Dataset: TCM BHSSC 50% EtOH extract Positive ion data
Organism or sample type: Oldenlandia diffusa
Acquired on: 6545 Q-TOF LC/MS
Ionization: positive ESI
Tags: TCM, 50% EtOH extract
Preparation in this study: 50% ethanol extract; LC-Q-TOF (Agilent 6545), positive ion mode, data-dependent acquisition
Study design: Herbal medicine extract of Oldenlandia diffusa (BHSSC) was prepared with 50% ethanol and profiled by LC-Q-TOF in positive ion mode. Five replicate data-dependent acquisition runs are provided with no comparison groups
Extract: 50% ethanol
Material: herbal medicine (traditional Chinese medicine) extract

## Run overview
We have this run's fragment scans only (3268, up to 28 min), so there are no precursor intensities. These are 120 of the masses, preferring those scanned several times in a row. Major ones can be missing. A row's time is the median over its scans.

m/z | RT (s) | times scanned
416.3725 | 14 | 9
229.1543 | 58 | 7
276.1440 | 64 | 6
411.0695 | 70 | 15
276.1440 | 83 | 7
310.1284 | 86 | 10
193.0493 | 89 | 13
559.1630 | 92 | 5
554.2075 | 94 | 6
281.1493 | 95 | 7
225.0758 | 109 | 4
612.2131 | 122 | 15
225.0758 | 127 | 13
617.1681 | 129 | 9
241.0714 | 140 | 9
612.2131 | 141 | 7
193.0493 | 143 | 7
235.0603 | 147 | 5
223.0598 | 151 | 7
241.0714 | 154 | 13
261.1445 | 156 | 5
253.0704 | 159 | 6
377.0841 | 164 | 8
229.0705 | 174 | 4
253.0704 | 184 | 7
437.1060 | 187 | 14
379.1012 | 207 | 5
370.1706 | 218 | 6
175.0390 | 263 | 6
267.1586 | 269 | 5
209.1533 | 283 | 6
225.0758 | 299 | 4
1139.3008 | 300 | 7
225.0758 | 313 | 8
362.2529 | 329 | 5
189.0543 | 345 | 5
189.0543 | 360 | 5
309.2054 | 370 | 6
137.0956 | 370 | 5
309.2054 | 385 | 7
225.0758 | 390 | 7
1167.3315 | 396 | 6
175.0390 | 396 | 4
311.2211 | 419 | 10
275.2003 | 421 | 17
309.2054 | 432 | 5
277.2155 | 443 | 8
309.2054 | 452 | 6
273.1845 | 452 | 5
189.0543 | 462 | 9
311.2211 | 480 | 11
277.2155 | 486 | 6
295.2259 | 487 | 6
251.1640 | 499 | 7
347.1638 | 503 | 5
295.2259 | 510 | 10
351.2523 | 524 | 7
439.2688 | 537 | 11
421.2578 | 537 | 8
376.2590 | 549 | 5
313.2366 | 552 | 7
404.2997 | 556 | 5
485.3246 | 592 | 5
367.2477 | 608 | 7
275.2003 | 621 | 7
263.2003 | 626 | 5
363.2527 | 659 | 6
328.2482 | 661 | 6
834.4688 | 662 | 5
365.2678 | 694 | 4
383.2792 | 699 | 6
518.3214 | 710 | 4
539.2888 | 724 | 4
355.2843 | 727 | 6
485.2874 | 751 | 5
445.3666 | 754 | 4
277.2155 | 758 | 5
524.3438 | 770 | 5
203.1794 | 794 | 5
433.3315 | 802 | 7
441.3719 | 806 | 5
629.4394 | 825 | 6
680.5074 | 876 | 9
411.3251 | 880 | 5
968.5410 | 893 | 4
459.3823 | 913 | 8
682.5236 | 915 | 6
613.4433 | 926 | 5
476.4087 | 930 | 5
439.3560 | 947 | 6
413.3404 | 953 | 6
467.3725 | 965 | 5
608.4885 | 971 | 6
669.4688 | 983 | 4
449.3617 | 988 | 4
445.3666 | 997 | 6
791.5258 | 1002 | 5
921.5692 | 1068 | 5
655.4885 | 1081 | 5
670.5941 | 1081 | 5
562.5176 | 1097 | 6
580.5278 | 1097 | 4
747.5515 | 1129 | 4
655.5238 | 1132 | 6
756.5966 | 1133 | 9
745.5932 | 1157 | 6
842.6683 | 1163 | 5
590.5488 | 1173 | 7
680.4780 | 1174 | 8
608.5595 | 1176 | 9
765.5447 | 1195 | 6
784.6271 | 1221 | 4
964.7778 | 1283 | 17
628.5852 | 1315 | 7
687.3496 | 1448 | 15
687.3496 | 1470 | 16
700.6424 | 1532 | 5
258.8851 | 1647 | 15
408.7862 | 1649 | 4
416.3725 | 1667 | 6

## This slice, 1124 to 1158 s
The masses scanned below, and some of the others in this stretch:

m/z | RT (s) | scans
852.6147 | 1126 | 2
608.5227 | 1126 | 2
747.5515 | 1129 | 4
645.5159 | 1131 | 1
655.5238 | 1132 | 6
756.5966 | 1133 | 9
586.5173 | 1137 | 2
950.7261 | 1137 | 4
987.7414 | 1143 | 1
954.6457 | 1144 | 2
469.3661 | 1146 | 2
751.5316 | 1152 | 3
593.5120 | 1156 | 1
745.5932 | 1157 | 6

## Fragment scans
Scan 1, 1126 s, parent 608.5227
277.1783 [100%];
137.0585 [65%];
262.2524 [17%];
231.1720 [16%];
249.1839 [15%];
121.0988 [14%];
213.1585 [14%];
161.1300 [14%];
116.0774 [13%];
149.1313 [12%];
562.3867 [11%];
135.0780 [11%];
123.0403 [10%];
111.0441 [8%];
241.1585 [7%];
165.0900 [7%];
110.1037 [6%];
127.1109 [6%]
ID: Tentative composition C37H70NO5+. Estimated probability 0.68.
Assigned peaks:
- m/z 277.1783 C17H25O3+
- m/z 262.2524 C18H32N+
- m/z 249.1839 C16H25O2+
- m/z 165.0900 C10H13O2+
- m/z 149.1313 C11H17+
- m/z 137.0585 C8H9O2+
- m/z 127.1109 C8H15O+
- m/z 111.0441 C6H7O2+

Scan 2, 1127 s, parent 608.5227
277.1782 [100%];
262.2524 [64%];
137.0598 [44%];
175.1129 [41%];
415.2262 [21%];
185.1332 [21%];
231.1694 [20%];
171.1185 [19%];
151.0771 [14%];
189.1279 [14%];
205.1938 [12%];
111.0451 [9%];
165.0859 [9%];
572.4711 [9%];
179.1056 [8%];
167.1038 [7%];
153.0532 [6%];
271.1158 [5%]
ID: Tentative composition C37H70NO5+. Estimated probability 0.75.
Assigned peaks:
- m/z 277.1782 C17H25O3+
- m/z 262.2524 C18H32N+
- m/z 205.1938 C15H25+
- m/z 179.1056 C11H15O2+
- m/z 153.0532 C8H9O3+
- m/z 137.0598 C8H9O2+

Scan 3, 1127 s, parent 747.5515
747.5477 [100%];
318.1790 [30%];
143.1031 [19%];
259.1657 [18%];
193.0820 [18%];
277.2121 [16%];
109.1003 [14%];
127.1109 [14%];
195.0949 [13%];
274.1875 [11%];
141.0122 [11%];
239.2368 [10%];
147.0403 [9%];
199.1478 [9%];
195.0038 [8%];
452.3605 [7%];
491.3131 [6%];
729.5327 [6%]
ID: Fragments with one fitting formula: 127.1109 C8H15O+, 109.1003 C8H13+.

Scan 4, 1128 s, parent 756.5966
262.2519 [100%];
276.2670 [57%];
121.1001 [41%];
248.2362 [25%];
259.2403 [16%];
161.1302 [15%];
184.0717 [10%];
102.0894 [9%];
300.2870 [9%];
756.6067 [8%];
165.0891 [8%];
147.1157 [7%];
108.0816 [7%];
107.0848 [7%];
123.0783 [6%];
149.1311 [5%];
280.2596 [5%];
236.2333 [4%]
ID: Likely formula C43H81NO9 ([M+H]+, ion C43H82NO9+). Estimated probability 0.94. Class: Sphingolipids.
Assigned peaks:
- m/z 276.2670 C19H34N+
- m/z 262.2519 C18H32N+
- m/z 259.2403 C19H31+
- m/z 248.2362 C17H30N+
- m/z 149.1311 C11H17+
- m/z 147.1157 C11H15+
- m/z 107.0848 C8H11+

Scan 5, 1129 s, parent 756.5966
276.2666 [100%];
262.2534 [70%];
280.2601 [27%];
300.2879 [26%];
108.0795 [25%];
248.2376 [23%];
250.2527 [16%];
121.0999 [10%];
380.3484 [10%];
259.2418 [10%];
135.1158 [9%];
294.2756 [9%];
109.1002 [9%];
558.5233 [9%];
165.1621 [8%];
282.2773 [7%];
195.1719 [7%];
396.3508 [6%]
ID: Probably HexCer 37:2;O3, C43H81NO9, as [M+H]+. Estimated probability 0.86.
Assigned peaks:
- m/z 558.5233 C37H68NO2+ (C6H14O7 lost)
- m/z 300.2879 C18H38NO2+
- m/z 282.2773 C18H36NO+
- m/z 276.2666 C19H34N+
- m/z 250.2527 C17H32N+
- m/z 165.1621 C12H21+
- m/z 135.1158 C10H15+
- m/z 109.1002 C8H13+
- m/z 108.0795 C7H10N+

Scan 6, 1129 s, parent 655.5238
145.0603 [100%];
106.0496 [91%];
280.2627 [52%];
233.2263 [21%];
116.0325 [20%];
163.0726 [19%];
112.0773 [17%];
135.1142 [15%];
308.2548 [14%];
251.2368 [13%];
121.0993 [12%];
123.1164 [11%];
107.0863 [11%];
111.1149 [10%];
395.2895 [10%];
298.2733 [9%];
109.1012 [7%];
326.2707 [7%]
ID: [M+H]+ of C37H70N2O7; a weak lead is CC(C)CCCCCCCCCCCC(=O)OC(CCCCCCCCCCCC(C)C)CC(=O)NCC(=O)NC(CO)C(=O)O or something close to it. Estimated probability 0.52. Class: Carboxylic acids and derivatives.
Candidates for C37H70N2O7 [M+H]+, with the chance of each:
- CC(C)CCCCCCCCCCCC(=O)OC(CCCCCCCCCCCC(C)C)CC(=O)NCC(=O)NC(CO)C(=O)O (0.34)
- NAGlySer 15:0/17:0, CCCCCCCCCCCCCCC(=O)OC(CCCCCCCC)CCCCCCCC(=O)NCC(=O)NC(CO)C(=O)O (0.12)
- not listed (0.54)
Assigned peaks:
- m/z 395.2895 C22H39N2O4+
- m/z 298.2733 C18H36NO2+
- m/z 280.2627 C18H34NO+
- m/z 145.0603 C5H9N2O3+
- m/z 123.1164 C9H15+
- m/z 109.1012 C8H13+
- m/z 106.0496 C3H8NO3+

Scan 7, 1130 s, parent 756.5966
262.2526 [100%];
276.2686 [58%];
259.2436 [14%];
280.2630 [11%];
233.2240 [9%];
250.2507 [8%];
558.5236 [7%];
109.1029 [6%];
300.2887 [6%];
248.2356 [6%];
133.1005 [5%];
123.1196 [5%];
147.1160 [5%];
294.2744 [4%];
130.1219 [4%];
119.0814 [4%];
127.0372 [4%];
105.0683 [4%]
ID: Likely formula C43H81NO9 ([M+H]+, ion C43H82NO9+). Estimated probability 0.95. Class: Sphingolipids.
Assigned peaks:
- m/z 558.5236 C37H68NO2+ (C6H14O7 lost)
- m/z 300.2887 C18H38NO2+
- m/z 280.2630 C18H34NO+
- m/z 262.2526 C18H32N+
- m/z 250.2507 C17H32N+
- m/z 248.2356 C17H30N+
- m/z 147.1160 C11H15+
- m/z 130.1219 C7H16NO+

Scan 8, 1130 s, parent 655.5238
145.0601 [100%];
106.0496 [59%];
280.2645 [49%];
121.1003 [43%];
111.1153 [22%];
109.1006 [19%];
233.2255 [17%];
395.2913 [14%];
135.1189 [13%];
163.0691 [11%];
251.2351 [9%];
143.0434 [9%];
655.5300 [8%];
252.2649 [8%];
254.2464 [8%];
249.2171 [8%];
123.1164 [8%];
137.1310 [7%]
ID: [M+H]+ of C37H70N2O7; a weak lead is CC(C)CCCCCCCCCCCC(=O)OC(CCCCCCCCCCCC(C)C)CC(=O)NCC(=O)NC(CO)C(=O)O or something close to it. Estimated probability 0.52. Class: Carboxylic acids and derivatives.
Candidates for C37H70N2O7 [M+H]+, with the chance of each:
- CC(C)CCCCCCCCCCCC(=O)OC(CCCCCCCCCCCC(C)C)CC(=O)NCC(=O)NC(CO)C(=O)O (0.34)
- NAGlySer 15:0/17:0, CCCCCCCCCCCCCCC(=O)OC(CCCCCCCC)CCCCCCCC(=O)NCC(=O)NC(CO)C(=O)O (0.12)
- not listed (0.54)
Assigned peaks:
- m/z 655.5300 precursor
- m/z 254.2464 C16H32NO+
- m/z 251.2351 C17H31O+
- m/z 233.2255 C17H29+
- m/z 145.0601 C5H9N2O3+
- m/z 137.1310 C10H17+
- m/z 123.1164 C9H15+
- m/z 111.1153 C8H15+
- m/z 109.1006 C8H13+
- m/z 106.0496 C3H8NO3+

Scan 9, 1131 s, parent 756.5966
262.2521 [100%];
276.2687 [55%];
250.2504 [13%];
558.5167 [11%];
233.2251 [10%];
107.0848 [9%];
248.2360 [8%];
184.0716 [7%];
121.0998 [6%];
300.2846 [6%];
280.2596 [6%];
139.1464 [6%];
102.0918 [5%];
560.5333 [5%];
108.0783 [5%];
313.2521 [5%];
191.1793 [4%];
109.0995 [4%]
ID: Likely formula C43H81NO9 ([M+H]+, ion C43H82NO9+). This scan alone may not settle the call. Estimated probability 0.81.
Assigned peaks:
- m/z 313.2521 C22H33O+
- m/z 262.2521 C18H32N+
- m/z 248.2360 C17H30N+
- m/z 233.2251 C17H29+
- m/z 191.1793 C14H23+
- m/z 107.0848 C8H11+
- m/z 102.0918 C5H12NO+

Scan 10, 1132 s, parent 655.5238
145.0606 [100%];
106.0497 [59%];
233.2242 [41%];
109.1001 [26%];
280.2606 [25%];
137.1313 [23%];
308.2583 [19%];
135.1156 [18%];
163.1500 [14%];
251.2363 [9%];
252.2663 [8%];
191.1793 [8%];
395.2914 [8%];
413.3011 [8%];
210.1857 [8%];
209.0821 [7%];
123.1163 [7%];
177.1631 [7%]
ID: [M+H]+ of C37H70N2O7; a weak lead is CC(C)CCCCCCCCCCCC(=O)OC(CCCCCCCCCCCC(C)C)CC(=O)NCC(=O)NC(CO)C(=O)O or something close to it. Estimated probability 0.52. Class: Carboxylic acids and derivatives.
Candidates for C37H70N2O7 [M+H]+, with the chance of each:
- CC(C)CCCCCCCCCCCC(=O)OC(CCCCCCCCCCCC(C)C)CC(=O)NCC(=O)NC(CO)C(=O)O (0.34)
- NAGlySer 15:0/17:0, CCCCCCCCCCCCCCC(=O)OC(CCCCCCCC)CCCCCCCC(=O)NCC(=O)NC(CO)C(=O)O (0.12)
- not listed (0.54)
Assigned peaks:
- m/z 251.2363 C17H31O+
- m/z 191.1793 C14H23+
- m/z 177.1631 C13H21+
- m/z 145.0606 C5H9N2O3+
- m/z 137.1313 C10H17+
- m/z 135.1156 C10H15+
- m/z 123.1163 C9H15+
- m/z 109.1001 C8H13+
- m/z 106.0497 C3H8NO3+

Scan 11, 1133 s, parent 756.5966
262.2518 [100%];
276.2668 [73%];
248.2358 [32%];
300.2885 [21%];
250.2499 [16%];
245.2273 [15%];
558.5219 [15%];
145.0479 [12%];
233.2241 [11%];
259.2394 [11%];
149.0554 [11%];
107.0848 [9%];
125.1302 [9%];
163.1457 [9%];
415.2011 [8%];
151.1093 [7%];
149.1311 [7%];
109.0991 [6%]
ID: Likely formula C43H81NO9 ([M+H]+, ion C43H82NO9+). Estimated probability 0.95. Class: Sphingolipids.
Assigned peaks:
- m/z 558.5219 C37H68NO2+ (C6H14O7 lost)
- m/z 300.2885 C18H38NO2+
- m/z 276.2668 C19H34N+
- m/z 262.2518 C18H32N+
- m/z 248.2358 C17H30N+
- m/z 149.1311 C11H17+
- m/z 145.0479 C6H9O4+
- m/z 107.0848 C8H11+

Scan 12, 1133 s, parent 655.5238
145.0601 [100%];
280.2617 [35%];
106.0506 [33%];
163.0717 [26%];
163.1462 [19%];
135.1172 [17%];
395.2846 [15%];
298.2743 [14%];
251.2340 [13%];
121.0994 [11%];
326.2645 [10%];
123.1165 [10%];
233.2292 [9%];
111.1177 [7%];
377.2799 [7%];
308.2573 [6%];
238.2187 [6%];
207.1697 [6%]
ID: Tentative composition C37H71N2O7+. This scan alone may not settle the call. Estimated probability 0.73.
Candidates for C37H70N2O7 [M+H]+, with the chance of each:
- CC(C)CCCCCCCCCCCC(=O)OC(CCCCCCCCCCCC(C)C)CC(=O)NCC(=O)NC(CO)C(=O)O (0.24)
- CCCCCCCCCCCCCCCCCCCC(=O)OC(CCCCC)CCCCCC(=O)NCC(=O)NC(CO)C(=O)O (0.04)
- CCCCCCCCCCCCCCCC(=O)OC(CCCCCCCCCCCCCC)C(=O)NCC(=O)NC(CO)C(=O)O (0.03)
- not listed (0.69)
Assigned peaks:
- m/z 308.2573 C19H34NO2+
- m/z 280.2617 C18H34NO+
- m/z 207.1697 C9H23N2O3+
- m/z 145.0601 C5H9N2O3+
- m/z 123.1165 C9H15+

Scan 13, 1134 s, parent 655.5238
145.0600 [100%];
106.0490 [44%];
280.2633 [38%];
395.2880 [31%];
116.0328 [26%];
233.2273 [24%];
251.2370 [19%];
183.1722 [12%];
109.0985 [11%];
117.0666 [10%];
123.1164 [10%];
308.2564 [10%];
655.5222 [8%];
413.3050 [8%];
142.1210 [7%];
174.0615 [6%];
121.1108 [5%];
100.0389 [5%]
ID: [M+H]+ of C37H70N2O7; a weak lead is CC(C)CCCCCCCCCCCC(=O)OC(CCCCCCCCCCCC(C)C)CC(=O)NCC(=O)NC(CO)C(=O)O or something close to it. Estimated probability 0.52.
Candidates for C37H70N2O7 [M+H]+, with the chance of each:
- CC(C)CCCCCCCCCCCC(=O)OC(CCCCCCCCCCCC(C)C)CC(=O)NCC(=O)NC(CO)C(=O)O (0.34)
- NAGlySer 15:0/17:0, CCCCCCCCCCCCCCC(=O)OC(CCCCCCCC)CCCCCCCC(=O)NCC(=O)NC(CO)C(=O)O (0.12)
- not listed (0.54)
Assigned peaks:
- m/z 655.5222 precursor
- m/z 395.2880 C22H39N2O4+
- m/z 308.2564 C19H34NO2+
- m/z 145.0600 C5H9N2O3+
- m/z 142.1210 C8H16NO+
- m/z 123.1164 C9H15+
- m/z 116.0328 C4H6NO3+
- m/z 106.0490 C3H8NO3+
- m/z 100.0389 C4H6NO2+

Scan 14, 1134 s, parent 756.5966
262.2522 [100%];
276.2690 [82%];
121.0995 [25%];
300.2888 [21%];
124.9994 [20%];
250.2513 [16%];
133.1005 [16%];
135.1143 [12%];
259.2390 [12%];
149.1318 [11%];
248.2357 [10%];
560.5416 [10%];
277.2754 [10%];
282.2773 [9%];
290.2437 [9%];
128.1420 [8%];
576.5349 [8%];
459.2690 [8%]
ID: Likely formula C43H81NO9 ([M+H]+, ion C43H82NO9+). Estimated probability 0.87. Class: Sphingolipids.
Assigned peaks:
- m/z 300.2888 C18H38NO2+
- m/z 282.2773 C18H36NO+
- m/z 262.2522 C18H32N+
- m/z 250.2513 C17H32N+
- m/z 248.2357 C17H30N+
- m/z 149.1318 C11H17+
- m/z 128.1420 C8H18N+

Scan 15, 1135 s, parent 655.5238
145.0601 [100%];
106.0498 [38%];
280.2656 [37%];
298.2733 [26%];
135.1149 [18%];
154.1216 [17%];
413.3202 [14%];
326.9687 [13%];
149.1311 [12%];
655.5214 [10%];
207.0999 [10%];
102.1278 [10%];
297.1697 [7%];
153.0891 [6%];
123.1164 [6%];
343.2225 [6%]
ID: Likely formula C37H70N2O7 ([M+H]+, ion C37H71N2O7+). Estimated probability 0.74.
Candidates for C37H70N2O7 [M+H]+, with the chance of each:
- CC(C)CCCCCCCCCCCC(=O)OC(CCCCCCCCCCCC(C)C)CC(=O)NCC(=O)NC(CO)C(=O)O (0.37)
- CCCCCCCCCCCCCCCCCCCC(=O)OC(CCCCC)CCCCCC(=O)NCC(=O)NC(CO)C(=O)O (0.06)
- CCCCCCCCCCCCCCCC(=O)OC(CCCCCCCCCCCCCC)C(=O)NCC(=O)NC(CO)C(=O)O (0.04)
- CCCCCCCCCCCCCCCCCCCCCC(=O)OC(CCC)CCCCCC(=O)NCC(=O)NC(CO)C(=O)O (0.03)
- not listed (0.50)
Assigned peaks:
- m/z 655.5214 precursor
- m/z 298.2733 C18H36NO2+
- m/z 207.0999 C12H15O3+
- m/z 154.1216 C9H16NO+
- m/z 149.1311 C11H17+
- m/z 145.0601 C5H9N2O3+
- m/z 123.1164 C9H15+
- m/z 106.0498 C3H8NO3+
- m/z 102.1278 C6H16N+

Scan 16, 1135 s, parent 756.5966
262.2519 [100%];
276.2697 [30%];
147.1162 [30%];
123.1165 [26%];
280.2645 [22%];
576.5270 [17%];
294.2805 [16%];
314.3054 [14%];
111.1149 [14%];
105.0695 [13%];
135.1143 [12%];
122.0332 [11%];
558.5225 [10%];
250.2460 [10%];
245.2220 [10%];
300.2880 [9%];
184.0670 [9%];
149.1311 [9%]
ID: [M+H]+ of HexCer 37:2;O3, C43H81NO9. Estimated probability 0.91.
Assigned peaks:
- m/z 558.5225 C37H68NO2+ (C6H14O7 lost)
- m/z 300.2880 C18H38NO2+
- m/z 262.2519 C18H32N+
- m/z 149.1311 C11H17+
- m/z 147.1162 C11H15+
- m/z 123.1165 C9H15+
- m/z 105.0695 C8H9+

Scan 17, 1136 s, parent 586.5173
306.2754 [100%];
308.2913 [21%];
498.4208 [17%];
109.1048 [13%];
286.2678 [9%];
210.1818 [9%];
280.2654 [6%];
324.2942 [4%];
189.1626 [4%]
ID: Tentative composition C38H68NO3+. This scan alone may not settle the call. Much of the strong signal is not assigned to this ion.

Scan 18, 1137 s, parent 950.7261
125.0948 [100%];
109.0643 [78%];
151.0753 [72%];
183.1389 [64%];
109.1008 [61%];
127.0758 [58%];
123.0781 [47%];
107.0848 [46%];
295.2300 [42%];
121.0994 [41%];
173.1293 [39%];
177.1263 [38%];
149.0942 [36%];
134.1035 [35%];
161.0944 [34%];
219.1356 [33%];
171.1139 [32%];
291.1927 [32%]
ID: Fragments with one fitting formula: 109.1008 C8H13+, 109.0643 C7H9O+, 107.0848 C8H11+.

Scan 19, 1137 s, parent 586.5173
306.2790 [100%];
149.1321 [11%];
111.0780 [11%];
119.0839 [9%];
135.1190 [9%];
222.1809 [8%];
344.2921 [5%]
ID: Tentative composition C38H68NO3+.

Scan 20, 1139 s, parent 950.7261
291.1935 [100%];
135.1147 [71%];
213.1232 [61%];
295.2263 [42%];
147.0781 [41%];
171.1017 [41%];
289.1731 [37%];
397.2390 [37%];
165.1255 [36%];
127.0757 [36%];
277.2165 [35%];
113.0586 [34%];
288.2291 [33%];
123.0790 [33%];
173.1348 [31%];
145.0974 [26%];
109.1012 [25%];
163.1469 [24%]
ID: Fragments with one fitting formula: 163.1469 C12H19+, 109.1012 C8H13+.

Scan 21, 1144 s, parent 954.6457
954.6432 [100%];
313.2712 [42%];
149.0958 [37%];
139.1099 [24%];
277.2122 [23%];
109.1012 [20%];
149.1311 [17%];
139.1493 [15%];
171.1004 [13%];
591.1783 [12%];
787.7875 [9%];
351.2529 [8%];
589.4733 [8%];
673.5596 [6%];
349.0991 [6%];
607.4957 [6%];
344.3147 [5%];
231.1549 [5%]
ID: Fragments with one fitting formula: 171.1004 C9H15O3+, 149.1311 C11H17+, 149.0958 C10H13O+, 109.1012 C8H13+.

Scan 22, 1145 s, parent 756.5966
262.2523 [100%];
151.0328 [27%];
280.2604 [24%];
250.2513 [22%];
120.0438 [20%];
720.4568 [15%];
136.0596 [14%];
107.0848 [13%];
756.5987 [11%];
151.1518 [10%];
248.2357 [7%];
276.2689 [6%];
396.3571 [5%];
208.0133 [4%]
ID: Probably HexCer 37:2;O3, C43H81NO9, as [M+H]+. Estimated probability 0.81.
Assigned peaks:
- m/z 756.5987 precursor
- m/z 262.2523 C18H32N+
- m/z 250.2513 C17H32N+
- m/z 248.2357 C17H30N+
- m/z 136.0596 C4H10NO4+
- m/z 120.0438 C7H6NO+
- m/z 107.0848 C8H11+

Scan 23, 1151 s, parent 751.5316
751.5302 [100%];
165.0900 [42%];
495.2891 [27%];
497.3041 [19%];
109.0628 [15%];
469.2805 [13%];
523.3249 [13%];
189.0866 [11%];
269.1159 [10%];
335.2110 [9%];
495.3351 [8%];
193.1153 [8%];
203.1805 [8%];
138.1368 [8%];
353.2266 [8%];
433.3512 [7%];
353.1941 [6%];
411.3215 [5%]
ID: Unassigned.

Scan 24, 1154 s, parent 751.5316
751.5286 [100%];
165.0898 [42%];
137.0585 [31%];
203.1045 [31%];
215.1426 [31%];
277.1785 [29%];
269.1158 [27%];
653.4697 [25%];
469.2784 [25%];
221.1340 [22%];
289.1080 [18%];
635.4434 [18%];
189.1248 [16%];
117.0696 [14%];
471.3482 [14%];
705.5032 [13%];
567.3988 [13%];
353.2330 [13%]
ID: Fragments with one fitting formula: 117.0696 C9H9+.

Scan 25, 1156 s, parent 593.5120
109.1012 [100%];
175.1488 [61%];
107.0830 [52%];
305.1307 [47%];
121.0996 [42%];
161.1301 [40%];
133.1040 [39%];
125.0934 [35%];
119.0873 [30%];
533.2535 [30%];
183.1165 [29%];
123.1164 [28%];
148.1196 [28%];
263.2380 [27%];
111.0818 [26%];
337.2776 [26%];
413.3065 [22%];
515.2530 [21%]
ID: Tentative composition C37H69O5+.

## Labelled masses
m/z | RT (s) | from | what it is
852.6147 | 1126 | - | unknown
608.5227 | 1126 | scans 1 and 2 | tentatively C37H70NO5+
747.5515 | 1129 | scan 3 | unknown
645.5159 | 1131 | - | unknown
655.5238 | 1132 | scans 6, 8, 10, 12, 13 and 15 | tentatively CC(C)CCCCCCCCCCCC(=O)OC(CCCCCCCCCCCC(C)C)CC(=O)NCC(=O)NC(CO)C(=O)O or an isomer, C37H70N2O7 [M+H]+
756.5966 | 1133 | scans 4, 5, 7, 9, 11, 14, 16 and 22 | likely HexCer 37:2;O3, C43H81NO9 [M+H]+
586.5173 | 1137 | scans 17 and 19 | tentatively C38H68NO3+ (the spectrum may be mixed)
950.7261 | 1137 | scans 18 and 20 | unknown
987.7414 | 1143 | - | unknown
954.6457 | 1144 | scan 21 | unknown
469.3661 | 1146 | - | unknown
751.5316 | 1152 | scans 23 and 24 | unknown
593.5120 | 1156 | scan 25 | tentatively C37H69O5+
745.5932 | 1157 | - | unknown